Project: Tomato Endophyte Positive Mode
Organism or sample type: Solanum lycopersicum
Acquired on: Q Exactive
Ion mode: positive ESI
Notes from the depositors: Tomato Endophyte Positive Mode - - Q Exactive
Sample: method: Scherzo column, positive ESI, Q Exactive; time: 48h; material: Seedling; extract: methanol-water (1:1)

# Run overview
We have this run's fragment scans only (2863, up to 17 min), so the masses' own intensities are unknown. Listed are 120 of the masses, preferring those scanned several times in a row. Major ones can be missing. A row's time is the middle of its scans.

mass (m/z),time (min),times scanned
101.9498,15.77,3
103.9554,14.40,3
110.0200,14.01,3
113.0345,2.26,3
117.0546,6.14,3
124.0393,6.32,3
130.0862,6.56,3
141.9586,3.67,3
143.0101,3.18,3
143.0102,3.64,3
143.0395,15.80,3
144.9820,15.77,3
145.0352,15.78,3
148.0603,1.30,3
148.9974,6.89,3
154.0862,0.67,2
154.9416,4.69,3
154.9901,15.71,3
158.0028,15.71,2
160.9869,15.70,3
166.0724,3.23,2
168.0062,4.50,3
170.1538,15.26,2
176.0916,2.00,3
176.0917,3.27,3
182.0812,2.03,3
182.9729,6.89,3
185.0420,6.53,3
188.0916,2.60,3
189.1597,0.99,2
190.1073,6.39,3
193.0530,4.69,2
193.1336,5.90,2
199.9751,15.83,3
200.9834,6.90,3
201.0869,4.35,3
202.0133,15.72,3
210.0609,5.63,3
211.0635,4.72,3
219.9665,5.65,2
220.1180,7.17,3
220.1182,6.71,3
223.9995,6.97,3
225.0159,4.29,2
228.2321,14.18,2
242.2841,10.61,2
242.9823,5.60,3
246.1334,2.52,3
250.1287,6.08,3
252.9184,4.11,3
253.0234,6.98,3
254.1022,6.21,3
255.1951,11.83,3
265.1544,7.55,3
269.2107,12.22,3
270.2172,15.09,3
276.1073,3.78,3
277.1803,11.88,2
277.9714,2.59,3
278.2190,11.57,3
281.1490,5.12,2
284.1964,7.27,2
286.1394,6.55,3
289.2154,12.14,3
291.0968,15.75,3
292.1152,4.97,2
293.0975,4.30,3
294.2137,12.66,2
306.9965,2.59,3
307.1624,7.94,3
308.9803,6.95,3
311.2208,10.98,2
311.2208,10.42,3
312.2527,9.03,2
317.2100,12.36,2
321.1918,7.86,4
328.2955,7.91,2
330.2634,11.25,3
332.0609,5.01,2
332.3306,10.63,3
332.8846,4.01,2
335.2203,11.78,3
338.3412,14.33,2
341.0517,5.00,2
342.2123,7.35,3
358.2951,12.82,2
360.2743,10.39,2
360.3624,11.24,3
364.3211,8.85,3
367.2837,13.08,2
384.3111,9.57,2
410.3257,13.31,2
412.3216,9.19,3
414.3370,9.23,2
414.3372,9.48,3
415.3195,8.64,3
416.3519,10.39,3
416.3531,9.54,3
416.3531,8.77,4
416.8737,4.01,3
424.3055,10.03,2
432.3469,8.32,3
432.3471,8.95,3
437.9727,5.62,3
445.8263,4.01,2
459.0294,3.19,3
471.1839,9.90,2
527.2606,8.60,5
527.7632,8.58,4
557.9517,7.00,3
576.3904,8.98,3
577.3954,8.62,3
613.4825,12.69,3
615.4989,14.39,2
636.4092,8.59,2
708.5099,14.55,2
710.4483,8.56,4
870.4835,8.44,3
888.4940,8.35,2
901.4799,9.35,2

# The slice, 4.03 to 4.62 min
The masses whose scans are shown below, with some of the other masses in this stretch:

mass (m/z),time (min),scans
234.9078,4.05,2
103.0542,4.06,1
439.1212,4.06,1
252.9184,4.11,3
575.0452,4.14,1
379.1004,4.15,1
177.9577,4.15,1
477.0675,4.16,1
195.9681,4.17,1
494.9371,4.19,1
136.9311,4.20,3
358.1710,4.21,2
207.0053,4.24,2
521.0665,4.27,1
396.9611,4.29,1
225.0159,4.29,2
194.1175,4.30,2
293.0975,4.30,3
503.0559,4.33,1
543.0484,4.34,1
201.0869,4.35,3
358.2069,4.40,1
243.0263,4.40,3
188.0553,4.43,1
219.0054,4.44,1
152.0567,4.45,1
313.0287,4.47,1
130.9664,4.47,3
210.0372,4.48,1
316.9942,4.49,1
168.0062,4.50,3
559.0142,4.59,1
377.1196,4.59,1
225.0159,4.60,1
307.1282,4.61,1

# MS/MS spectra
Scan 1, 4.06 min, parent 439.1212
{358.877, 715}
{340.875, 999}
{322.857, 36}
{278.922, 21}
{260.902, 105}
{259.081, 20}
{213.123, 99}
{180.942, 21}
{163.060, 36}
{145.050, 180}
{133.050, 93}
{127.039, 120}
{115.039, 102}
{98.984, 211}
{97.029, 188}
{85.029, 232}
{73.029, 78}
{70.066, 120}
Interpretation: Fragments with one fitting formula: 145.050 C6H9O4+, 133.050 C5H9O4+, 127.039 C6H7O3+, 115.039 C5H7O3+, 97.029 C5H5O2+, 85.029 C4H5O2+, 73.029 C3H5O2+, 70.066 C4H8N+. Formula: undetermined. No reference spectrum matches.

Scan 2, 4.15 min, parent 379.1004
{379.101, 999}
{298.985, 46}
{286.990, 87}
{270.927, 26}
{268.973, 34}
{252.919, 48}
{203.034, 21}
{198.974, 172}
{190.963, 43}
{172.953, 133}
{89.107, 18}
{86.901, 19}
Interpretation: The ion is C13H24KO10+. This ion alone may not settle the call.

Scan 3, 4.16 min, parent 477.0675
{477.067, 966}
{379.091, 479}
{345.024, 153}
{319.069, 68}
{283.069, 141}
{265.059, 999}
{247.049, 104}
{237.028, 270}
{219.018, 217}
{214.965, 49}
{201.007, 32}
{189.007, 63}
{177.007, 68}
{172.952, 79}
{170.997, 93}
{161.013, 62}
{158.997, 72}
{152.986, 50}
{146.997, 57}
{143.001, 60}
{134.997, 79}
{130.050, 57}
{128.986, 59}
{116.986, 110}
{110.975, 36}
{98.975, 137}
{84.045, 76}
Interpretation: Losses from the precursor: H3PO4 to 379.091. Fragments with one fitting formula: 130.050 C5H8NO3+, 84.045 C4H6NO+. Formula: undetermined. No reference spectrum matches.

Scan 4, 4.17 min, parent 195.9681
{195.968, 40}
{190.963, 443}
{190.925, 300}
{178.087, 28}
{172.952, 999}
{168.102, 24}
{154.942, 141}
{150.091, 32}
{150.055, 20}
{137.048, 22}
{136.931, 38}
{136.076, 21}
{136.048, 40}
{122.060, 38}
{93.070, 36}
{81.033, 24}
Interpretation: Reads as inorganic or metal-containing ion. This scan alone may not settle the call. Confidence 0.78.

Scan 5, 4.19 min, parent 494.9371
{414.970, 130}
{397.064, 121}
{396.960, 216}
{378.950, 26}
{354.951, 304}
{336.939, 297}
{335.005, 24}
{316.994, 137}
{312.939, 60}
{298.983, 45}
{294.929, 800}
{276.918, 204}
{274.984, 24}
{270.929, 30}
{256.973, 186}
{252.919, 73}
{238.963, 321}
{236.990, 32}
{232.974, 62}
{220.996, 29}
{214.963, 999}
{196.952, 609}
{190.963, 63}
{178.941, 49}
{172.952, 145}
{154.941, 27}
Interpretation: Reads as inorganic or metal-containing ion. Confidence 0.80.

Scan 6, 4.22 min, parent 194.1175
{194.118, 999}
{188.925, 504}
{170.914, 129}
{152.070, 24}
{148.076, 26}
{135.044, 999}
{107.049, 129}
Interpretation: [M]+ of C11H16NO2; best candidate, uncertain: (4-carboxyphenyl)methyl-trimethylazanium, C[N+](C)(C)Cc1ccc(C(=O)O)cc1. Confidence 0.53.
Ranked candidates for C11H16NO2 [M]+:
- (4-carboxyphenyl)methyl-trimethylazanium, C[N+](C)(C)Cc1ccc(C(=O)O)cc1: 53%
- (3-carboxyphenyl)methyl-trimethylazanium, C[N+](C)(C)Cc1cccc(C(=O)O)c1: 3%
- other: 44%
Peak assignments:
- 107.049 C7H7O+ (loss of C4H9NO)
- 135.044 C8H7O2+ (loss of C3H9N)
- 194.118 C11H16NO2+ precursor

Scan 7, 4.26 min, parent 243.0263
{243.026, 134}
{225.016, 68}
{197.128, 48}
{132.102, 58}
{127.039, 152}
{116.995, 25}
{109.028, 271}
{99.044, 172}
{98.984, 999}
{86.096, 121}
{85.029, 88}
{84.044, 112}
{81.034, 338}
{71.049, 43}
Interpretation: Fragments with one fitting formula: 109.028 C6H5O2+, 99.044 C5H7O2+, 85.029 C4H5O2+, 84.044 C4H6NO+, 81.034 C5H5O+. Formula: undetermined. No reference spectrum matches.

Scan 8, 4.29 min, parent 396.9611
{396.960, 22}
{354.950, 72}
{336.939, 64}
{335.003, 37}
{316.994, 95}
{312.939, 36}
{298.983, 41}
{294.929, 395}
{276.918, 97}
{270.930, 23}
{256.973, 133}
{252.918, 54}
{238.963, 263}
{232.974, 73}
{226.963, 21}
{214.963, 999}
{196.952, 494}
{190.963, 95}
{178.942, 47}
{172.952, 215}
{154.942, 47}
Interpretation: Reads as inorganic or metal-containing ion. Confidence 0.80.

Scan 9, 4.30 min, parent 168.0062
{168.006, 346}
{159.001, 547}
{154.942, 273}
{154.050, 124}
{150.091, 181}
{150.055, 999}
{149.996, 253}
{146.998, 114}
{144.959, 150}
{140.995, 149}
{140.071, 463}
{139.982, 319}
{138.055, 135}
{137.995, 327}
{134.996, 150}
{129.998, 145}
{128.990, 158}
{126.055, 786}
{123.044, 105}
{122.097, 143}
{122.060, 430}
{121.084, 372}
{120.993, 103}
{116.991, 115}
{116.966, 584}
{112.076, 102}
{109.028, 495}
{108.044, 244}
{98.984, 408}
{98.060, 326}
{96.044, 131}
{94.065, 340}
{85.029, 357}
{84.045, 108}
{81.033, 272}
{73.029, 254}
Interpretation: Losses from the precursor: H2O to 149.996, HCN to 140.995, CH2O to 137.995. Fragments with one fitting formula: 85.029 C4H5O2+, 84.045 C4H6NO+, 73.029 C3H5O2+. Formula: undetermined. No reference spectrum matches.

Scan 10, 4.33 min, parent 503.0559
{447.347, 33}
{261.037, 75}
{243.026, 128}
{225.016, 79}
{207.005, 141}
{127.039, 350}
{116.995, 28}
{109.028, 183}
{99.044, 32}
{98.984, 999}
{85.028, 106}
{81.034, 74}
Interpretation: Tentatively O=P(O)(O)OCC1OC(OC2C(COP(=O)(O)O)OC(O)C(O)C2O)C(O)C(O)C1O or a related isomer (C12H24O17P2, [M+H]+). Confidence 0.51. Class: Organooxygen compounds.
Ranked candidates for C12H24O17P2 [M+H]+:
- O=P(O)(O)OCC1OC(OC2C(COP(=O)(O)O)OC(O)C(O)C2O)C(O)C(O)C1O: 18%
- O=P(O)(O)OCC1OC(OC2OC(COP(=O)(O)O)C(O)C(O)C2O)C(O)C(O)C1O: 10%
- O=P(O)(O)OCC1OC(OP(=O)(O)OCC2OC(O)C(O)C(O)C2O)C(O)C(O)C1O: 9%
- O=C(COP(=O)(O)OCC(=O)C(O)C(O)C(O)COP(=O)(O)O)C(O)C(O)C(O)CO: 9%
- O=P(O)(O)OC1C(O)C(O)C(O)C(O)C1OC1C(O)C(O)C(O)C(O)C1OP(=O)(O)O: 5%
- other: 49%
Peak assignments:
- 81.034 C5H5O+
- 85.028 C4H5O2+
- 98.984 H4O4P+
- 109.028 C6H5O2+
- 127.039 C6H7O3+
- 207.005 C6H8O6P+
- 225.016 C6H10O7P+
- 243.026 C6H12O8P+
- 261.037 C6H14O9P+

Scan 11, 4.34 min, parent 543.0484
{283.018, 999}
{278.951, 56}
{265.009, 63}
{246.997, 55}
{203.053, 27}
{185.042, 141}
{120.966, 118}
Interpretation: The ion is C12H26NaO18P2+. Confidence 0.98.
Peak assignments:
- 185.042 C6H10NaO5+
- 265.009 C6H11NaO8P+
- 283.018 C6H13NaO9P+

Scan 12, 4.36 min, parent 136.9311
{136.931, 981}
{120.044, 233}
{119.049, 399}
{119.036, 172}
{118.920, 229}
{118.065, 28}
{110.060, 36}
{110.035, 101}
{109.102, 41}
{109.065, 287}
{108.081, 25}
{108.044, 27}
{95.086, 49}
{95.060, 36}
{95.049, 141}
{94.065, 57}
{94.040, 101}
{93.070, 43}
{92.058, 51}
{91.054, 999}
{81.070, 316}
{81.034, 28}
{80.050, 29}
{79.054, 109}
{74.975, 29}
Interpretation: Losses from the precursor: H2O to 118.920. Formula: undetermined. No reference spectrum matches.

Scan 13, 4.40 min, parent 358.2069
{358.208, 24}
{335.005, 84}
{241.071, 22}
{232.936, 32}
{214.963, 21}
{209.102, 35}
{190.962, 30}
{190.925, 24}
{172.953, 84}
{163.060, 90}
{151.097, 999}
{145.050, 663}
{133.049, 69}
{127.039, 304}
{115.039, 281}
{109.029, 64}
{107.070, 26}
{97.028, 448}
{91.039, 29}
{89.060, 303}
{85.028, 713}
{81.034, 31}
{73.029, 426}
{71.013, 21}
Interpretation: Fragments with one fitting formula: 151.097 C6H15O4+, 145.050 C6H9O4+, 127.039 C6H7O3+, 115.039 C5H7O3+, 109.029 C6H5O2+, 97.028 C5H5O2+, 89.060 C4H9O2+, 85.028 C4H5O2+, 73.029 C3H5O2+. Often a marker: 89.060 (polyethylene glycol unit); isomers are possible. Formula: undetermined. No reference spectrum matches.

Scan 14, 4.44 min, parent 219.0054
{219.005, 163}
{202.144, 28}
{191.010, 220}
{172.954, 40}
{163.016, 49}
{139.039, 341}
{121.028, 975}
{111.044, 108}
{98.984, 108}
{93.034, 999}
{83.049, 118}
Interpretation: Likely formula C7H7O6P ([M+H]+, ion C7H8O6P+). Confidence 0.73.
Peak assignments:
- 83.049 C5H7O+ (loss of C2HO5P)
- 93.034 C6H5O+ (loss of CH3O5P)
- 98.984 H4O4P+ (loss of C7H4O2)
- 111.044 C6H7O2+ (loss of CHO4P)
- 121.028 C7H5O2+ (loss of H3PO4)
- 139.039 C7H7O3+ (loss of HPO3)
- 163.016 C5H8O4P+ (loss of C2O2)
- 191.010 C6H8O5P+ (loss of CO)
- 219.005 C7H8O6P+ precursor

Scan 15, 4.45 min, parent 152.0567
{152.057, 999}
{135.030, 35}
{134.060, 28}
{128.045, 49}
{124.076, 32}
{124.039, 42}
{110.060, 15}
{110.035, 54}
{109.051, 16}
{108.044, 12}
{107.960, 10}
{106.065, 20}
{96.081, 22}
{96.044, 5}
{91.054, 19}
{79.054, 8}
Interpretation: The ion is C5H6N5O+.

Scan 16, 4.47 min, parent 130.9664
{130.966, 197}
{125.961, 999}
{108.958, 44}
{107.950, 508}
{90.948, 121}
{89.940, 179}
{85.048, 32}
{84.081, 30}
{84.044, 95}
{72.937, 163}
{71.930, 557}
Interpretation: Reads as inorganic or metal-containing ion. Confidence 0.80.

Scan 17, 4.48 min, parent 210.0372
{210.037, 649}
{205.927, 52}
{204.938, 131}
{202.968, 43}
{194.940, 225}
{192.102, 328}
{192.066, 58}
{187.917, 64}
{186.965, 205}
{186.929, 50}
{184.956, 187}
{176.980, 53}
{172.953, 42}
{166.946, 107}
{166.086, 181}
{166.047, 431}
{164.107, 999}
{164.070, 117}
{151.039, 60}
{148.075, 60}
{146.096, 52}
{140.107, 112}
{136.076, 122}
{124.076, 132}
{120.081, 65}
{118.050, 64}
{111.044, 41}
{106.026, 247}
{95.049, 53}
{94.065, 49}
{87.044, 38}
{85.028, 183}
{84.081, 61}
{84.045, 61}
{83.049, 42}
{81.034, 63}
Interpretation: Likely formula C7H9NO5 ([M+Na]+, ion C7H9NNaO5+).

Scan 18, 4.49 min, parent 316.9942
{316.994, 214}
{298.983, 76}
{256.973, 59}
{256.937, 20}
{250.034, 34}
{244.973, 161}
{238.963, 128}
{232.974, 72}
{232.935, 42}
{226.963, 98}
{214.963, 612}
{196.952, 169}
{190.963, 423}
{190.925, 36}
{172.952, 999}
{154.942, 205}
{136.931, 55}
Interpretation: Reads as inorganic or metal-containing ion. Confidence 0.80.

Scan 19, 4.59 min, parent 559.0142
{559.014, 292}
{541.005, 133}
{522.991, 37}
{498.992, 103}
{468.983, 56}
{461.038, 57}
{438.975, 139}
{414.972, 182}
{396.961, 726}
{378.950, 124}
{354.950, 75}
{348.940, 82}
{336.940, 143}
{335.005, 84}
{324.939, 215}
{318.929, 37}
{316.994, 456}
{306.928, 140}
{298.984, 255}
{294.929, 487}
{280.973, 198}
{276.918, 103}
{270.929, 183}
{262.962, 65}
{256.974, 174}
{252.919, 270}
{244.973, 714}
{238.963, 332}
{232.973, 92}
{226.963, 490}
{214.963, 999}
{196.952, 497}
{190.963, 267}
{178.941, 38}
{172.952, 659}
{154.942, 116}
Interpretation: Reads as inorganic or metal-containing ion. Confidence 0.80.

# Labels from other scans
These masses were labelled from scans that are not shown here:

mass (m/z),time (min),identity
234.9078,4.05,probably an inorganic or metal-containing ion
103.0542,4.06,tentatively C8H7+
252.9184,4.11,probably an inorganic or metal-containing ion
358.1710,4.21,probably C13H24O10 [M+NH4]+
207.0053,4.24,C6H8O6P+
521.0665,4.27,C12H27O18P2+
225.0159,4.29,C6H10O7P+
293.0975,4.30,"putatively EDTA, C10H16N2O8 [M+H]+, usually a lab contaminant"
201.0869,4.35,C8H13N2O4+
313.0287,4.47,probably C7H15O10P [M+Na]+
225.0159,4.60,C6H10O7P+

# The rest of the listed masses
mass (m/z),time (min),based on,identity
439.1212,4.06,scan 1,no label
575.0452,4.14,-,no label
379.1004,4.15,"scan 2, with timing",probably [M+K]+ of the molecule that gives 358.1710 (C13H24O10)
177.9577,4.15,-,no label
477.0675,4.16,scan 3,no label
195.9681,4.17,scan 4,probably an inorganic or metal-containing ion
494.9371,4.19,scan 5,probably an inorganic or metal-containing ion
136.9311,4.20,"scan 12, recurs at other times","no label (perhaps background, or a peak's tail)"
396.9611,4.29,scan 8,probably an inorganic or metal-containing ion
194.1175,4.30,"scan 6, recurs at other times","tentatively (4-carboxyphenyl)methyl-trimethylazanium, C11H16NO2 [M]+, usually a lab contaminant (perhaps background, or a peak's tail)"
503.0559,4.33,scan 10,"tentatively O=P(O)(O)OCC1OC(OC2C(COP(=O)(O)O)OC(O)C(O)C2O)C(O)C(O)C1O or an isomer, C12H24O17P2 [M+H]+"
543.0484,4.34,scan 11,C12H26NaO18P2+
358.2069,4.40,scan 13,no label
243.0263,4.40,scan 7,no label
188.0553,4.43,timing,probably [M+H]+ of the molecule that gives 210.0372 (C7H9NO5)
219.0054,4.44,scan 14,probably C7H7O6P [M+H]+
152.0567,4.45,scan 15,probably C5H6N5O+
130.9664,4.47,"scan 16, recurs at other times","probably an inorganic or metal-containing ion (perhaps background, or a peak's tail)"
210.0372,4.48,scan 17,probably C7H9NO5 [M+Na]+
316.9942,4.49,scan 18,probably an inorganic or metal-containing ion
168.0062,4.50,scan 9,no label
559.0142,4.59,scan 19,probably an inorganic or metal-containing ion
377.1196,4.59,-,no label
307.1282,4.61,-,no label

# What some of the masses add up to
- At 4.21 min, 2 masses probably come from one molecule, C13H24O10: 358.1710 [M+NH4]+ and 379.1004 [M+K]+.
- At 4.48 min, 2 masses probably come from one molecule, C7H9NO5: 210.0372 [M+Na]+ and 188.0553 [M+H]+.